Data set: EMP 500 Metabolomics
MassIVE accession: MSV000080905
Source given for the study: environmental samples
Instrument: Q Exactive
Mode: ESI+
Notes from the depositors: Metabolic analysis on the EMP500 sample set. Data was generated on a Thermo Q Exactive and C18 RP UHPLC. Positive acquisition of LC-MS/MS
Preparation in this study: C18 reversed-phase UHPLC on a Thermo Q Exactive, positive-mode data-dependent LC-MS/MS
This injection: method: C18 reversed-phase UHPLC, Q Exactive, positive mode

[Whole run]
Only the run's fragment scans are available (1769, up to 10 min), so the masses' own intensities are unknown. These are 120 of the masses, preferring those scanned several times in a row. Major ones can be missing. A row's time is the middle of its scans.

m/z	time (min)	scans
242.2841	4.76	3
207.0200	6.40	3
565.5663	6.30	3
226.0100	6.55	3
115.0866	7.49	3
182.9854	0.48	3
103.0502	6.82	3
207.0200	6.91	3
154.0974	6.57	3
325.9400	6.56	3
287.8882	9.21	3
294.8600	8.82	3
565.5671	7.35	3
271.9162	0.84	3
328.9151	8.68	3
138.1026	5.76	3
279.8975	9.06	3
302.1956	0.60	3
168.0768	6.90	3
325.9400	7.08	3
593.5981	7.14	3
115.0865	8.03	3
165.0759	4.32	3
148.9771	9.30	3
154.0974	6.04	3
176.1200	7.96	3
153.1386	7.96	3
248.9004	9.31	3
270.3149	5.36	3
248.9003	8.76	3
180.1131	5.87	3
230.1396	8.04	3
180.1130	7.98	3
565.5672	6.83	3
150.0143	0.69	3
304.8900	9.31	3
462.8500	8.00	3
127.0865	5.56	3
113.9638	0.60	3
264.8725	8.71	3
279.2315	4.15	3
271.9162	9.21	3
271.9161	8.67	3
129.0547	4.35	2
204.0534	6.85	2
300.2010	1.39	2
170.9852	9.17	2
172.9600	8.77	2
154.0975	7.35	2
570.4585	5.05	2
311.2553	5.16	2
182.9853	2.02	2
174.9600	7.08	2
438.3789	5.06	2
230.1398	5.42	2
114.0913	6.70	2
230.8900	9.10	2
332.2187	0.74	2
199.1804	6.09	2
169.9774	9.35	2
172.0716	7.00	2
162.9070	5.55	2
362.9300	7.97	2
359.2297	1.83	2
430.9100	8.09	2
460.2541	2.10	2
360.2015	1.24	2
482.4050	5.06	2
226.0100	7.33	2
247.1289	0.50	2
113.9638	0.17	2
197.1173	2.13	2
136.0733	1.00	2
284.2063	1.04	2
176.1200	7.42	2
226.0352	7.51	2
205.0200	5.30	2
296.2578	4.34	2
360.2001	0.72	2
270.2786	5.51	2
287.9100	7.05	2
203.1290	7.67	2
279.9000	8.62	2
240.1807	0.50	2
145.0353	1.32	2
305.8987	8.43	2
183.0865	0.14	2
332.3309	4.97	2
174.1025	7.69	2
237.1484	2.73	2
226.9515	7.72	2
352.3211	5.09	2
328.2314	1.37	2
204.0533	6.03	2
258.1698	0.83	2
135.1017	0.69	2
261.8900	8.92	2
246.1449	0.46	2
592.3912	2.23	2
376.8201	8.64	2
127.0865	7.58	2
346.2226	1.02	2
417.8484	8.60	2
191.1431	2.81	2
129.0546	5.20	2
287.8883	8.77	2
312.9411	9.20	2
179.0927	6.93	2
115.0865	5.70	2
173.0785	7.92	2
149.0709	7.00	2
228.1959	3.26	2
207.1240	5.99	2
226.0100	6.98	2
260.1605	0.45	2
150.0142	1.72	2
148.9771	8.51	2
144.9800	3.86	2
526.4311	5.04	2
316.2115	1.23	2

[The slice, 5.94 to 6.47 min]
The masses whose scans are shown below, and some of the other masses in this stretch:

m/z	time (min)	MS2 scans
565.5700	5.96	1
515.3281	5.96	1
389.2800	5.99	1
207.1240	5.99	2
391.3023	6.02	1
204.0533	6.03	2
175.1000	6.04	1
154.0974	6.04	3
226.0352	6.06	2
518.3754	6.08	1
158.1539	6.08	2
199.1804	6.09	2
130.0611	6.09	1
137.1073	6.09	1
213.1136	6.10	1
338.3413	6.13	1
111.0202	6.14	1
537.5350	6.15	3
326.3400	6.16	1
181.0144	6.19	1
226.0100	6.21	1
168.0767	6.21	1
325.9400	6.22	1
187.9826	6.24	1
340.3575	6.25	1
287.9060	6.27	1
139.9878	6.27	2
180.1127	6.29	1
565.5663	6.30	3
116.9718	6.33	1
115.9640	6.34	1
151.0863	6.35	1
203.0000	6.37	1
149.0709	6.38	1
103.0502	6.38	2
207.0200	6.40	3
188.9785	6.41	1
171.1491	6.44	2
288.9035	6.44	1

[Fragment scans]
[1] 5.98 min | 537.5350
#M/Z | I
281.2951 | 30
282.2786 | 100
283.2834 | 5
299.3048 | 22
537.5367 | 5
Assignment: [M+H]+ of C34H68N2O2; a weak lead is N-[2-(hexadecanoylamino)ethyl]hexadecanamide, CCCCCCCCCCCCCCCC(=O)NCCNC(=O)CCCCCCCCCCCCCCC or something close to it.
Peak assignments: 537.5367 C34H69N2O2+ (precursor); 299.3048 C18H39N2O+; 282.2786 C18H36NO+; 281.2951 C18H37N2+

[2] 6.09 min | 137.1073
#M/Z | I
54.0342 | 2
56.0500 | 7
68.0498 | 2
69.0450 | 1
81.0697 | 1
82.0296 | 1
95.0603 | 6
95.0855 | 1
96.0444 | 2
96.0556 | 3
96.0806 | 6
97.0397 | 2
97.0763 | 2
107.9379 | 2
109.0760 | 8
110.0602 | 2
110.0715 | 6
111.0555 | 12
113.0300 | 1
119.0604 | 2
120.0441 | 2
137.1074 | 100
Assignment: Composition C8H13N2+; not identified further.
Peak assignments: 137.1074 C8H13N2+ (precursor); 109.0760 C6H9N2+; 97.0763 C5H9N2+; 96.0806 C6H10N+; 95.0855 C7H11+; 95.0603 C5H7N2+; 81.0697 C6H9+; 69.0450 C3H5N2+; 68.0498 C4H6N+; 56.0500 C3H6N+; 54.0342 C3H4N+

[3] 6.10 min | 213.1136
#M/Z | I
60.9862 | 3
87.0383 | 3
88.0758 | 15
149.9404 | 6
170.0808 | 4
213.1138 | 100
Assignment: Reads as inorganic or metal-containing ion. This scan alone may not settle the call.

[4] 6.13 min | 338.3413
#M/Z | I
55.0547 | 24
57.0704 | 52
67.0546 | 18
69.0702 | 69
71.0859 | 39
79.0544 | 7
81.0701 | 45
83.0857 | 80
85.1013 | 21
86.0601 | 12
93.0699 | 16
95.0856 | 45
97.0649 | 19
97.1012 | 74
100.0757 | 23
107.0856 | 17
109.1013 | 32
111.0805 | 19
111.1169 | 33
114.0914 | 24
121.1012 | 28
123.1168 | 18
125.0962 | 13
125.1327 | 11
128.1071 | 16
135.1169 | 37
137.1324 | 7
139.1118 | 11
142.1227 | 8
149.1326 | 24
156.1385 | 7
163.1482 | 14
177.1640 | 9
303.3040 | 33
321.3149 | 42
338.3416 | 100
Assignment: C22H44NO+; most likely C22H43NO as [M+H]+. No structure assigned.
Peak assignments: 338.3416 C22H44NO+ (precursor); 321.3149 C22H41O+; 303.3040 C22H39+; 177.1640 C13H21+; 163.1482 C12H19+; 156.1385 C9H18NO+; 149.1326 C11H17+; 142.1227 C8H16NO+; 139.1118 C9H15O+; 137.1324 C10H17+; 135.1169 C10H15+; 128.1071 C7H14NO+; 125.1327 C9H17+; 125.0962 C8H13O+; 123.1168 C9H15+; 121.1012 C9H13+; 114.0914 C6H12NO+; 111.1169 C8H15+; 111.0805 C7H11O+; 109.1013 C8H13+; 107.0856 C8H11+; 100.0757 C5H10NO+; 97.1012 C7H13+; 97.0649 C6H9O+; 95.0856 C7H11+; 93.0699 C7H9+; 86.0601 C4H8NO+; 85.1013 C6H13+; 83.0857 C6H11+; 81.0701 C6H9+; 79.0544 C6H7+; 71.0859 C5H11+; 69.0702 C5H9+; 67.0546 C5H7+; 57.0704 C4H9+; 55.0547 C4H7+

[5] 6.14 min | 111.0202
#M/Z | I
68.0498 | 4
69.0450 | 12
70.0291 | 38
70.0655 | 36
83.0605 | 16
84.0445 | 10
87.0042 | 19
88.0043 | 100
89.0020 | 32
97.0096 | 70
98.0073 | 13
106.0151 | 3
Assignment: No confident formula. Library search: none.

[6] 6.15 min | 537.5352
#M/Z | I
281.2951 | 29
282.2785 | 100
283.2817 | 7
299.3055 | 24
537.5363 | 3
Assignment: [M+H]+ of C34H68N2O2; a weak lead is N-[2-(hexadecanoylamino)ethyl]hexadecanamide, CCCCCCCCCCCCCCCC(=O)NCCNC(=O)CCCCCCCCCCCCCCC or something close to it.
Peak assignments: 537.5363 C34H69N2O2+ (precursor); 299.3055 C18H39N2O+; 282.2785 C18H36NO+; 281.2951 C18H37N2+

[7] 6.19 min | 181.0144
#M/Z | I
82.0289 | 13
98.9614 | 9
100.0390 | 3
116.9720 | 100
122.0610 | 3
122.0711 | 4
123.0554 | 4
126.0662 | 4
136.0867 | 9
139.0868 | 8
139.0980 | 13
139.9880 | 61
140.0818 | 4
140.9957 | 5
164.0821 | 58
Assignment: Reads as inorganic or metal-containing ion. This scan alone may not settle the call.

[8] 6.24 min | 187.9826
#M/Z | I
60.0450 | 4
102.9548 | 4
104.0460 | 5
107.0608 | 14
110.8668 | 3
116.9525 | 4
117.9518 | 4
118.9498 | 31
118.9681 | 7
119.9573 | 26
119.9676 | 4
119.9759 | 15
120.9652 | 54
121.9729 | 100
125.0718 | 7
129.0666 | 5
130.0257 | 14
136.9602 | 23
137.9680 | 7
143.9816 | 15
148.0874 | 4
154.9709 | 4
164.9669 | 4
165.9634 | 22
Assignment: Reads as inorganic or metal-containing ion.

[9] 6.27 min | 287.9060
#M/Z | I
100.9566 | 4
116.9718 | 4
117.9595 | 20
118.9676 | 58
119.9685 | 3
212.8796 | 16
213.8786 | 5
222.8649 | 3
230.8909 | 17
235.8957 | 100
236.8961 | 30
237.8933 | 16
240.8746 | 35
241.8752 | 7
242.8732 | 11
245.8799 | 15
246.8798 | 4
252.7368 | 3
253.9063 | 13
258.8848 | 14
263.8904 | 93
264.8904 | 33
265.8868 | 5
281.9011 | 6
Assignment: Reads as inorganic or metal-containing ion.

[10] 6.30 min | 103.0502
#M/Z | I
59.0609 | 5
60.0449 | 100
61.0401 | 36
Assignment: Likely Acetylurea, CC(=O)NC(N)=O (C3H6N2O2, [M+H]+).
Peak assignments: 60.0449 C2H6NO+; 59.0609 C2H7N2+
Possible structures for C3H6N2O2 [M+H]+ (probability): Acetylurea, CC(=O)NC(N)=O, p=0.80; not listed, p=0.20

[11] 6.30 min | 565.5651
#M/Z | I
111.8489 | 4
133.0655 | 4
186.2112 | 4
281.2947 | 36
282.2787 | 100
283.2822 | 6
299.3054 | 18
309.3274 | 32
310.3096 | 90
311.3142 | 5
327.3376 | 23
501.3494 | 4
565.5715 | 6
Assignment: Likely N-[2-(hexadecanoylamino)ethyl]octadecanamide, CCCCCCCCCCCCCCCCCC(=O)NCCNC(=O)CCCCCCCCCCCCCCC or a close isomer (C36H72N2O2, [M+H]+).
Peak assignments: 565.5715 C36H73N2O2+ (precursor); 327.3376 C20H43N2O+; 310.3096 C20H40NO+; 309.3274 C20H41N2+; 299.3054 C18H39N2O+; 282.2787 C18H36NO+; 281.2947 C18H37N2+

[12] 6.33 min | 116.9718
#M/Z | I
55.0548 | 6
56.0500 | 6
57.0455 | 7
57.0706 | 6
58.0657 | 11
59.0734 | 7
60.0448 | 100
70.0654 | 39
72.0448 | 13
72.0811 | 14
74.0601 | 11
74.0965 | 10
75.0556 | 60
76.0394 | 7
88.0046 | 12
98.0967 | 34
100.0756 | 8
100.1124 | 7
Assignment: No confident formula. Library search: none.

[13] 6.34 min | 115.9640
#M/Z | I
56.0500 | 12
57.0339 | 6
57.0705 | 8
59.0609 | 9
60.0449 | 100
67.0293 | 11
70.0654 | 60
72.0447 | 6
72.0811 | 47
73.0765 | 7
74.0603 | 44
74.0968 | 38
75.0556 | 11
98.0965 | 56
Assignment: No confident formula. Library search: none.

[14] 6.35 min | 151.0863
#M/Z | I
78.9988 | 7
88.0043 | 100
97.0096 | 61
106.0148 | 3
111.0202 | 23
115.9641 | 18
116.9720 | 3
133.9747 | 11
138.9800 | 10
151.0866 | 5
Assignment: Tentative composition C8H11N2O+. Much of the strong signal is not assigned to this ion.

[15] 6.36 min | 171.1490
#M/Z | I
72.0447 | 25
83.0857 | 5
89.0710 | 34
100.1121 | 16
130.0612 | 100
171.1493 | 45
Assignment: C9H19N2O+; most likely C9H18N2O as [M+H]+. No structure assigned.

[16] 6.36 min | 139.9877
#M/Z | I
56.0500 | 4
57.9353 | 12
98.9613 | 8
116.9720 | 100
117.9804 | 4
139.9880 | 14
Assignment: Reads as inorganic or metal-containing ion.

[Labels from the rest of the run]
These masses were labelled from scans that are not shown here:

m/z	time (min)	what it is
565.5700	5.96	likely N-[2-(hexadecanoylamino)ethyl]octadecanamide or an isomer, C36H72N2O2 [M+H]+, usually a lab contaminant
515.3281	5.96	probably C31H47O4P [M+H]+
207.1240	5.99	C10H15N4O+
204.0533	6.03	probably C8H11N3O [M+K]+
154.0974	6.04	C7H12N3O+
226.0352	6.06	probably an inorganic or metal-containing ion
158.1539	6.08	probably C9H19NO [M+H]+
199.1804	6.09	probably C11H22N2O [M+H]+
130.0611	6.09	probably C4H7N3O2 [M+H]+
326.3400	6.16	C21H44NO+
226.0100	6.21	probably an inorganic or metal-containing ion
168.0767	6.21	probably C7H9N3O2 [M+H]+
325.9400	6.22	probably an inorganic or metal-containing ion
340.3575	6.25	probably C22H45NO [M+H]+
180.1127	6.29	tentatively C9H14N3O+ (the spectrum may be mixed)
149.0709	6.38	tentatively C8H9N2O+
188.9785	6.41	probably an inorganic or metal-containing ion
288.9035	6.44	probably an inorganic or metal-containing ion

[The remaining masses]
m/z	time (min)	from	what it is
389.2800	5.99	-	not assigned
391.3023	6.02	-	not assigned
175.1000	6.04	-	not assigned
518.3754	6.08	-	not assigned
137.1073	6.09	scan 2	C8H13N2+
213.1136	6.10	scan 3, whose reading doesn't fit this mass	not assigned
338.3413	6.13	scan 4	probably C22H43NO [M+H]+
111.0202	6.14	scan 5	not assigned
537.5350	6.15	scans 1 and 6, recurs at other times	tentatively N-[2-(hexadecanoylamino)ethyl]hexadecanamide or an isomer, C34H68N2O2 [M+H]+, usually a lab contaminant (perhaps background, or a peak's tail)
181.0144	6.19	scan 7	probably an inorganic or metal-containing ion
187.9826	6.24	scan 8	probably an inorganic or metal-containing ion
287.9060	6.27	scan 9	probably an inorganic or metal-containing ion
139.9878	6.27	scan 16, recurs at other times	probably an inorganic or metal-containing ion (perhaps background, or a peak's tail)
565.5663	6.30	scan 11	likely N-[2-(hexadecanoylamino)ethyl]octadecanamide or an isomer, C36H72N2O2 [M+H]+, usually a lab contaminant
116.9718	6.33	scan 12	not assigned
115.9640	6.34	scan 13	not assigned
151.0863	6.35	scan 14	tentatively C8H11N2O+ (the spectrum may be mixed)
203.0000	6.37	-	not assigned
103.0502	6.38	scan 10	likely Acetylurea, C3H6N2O2 [M+H]+
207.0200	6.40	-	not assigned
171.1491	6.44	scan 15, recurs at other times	probably C9H18N2O [M+H]+ (perhaps background, or a peak's tail)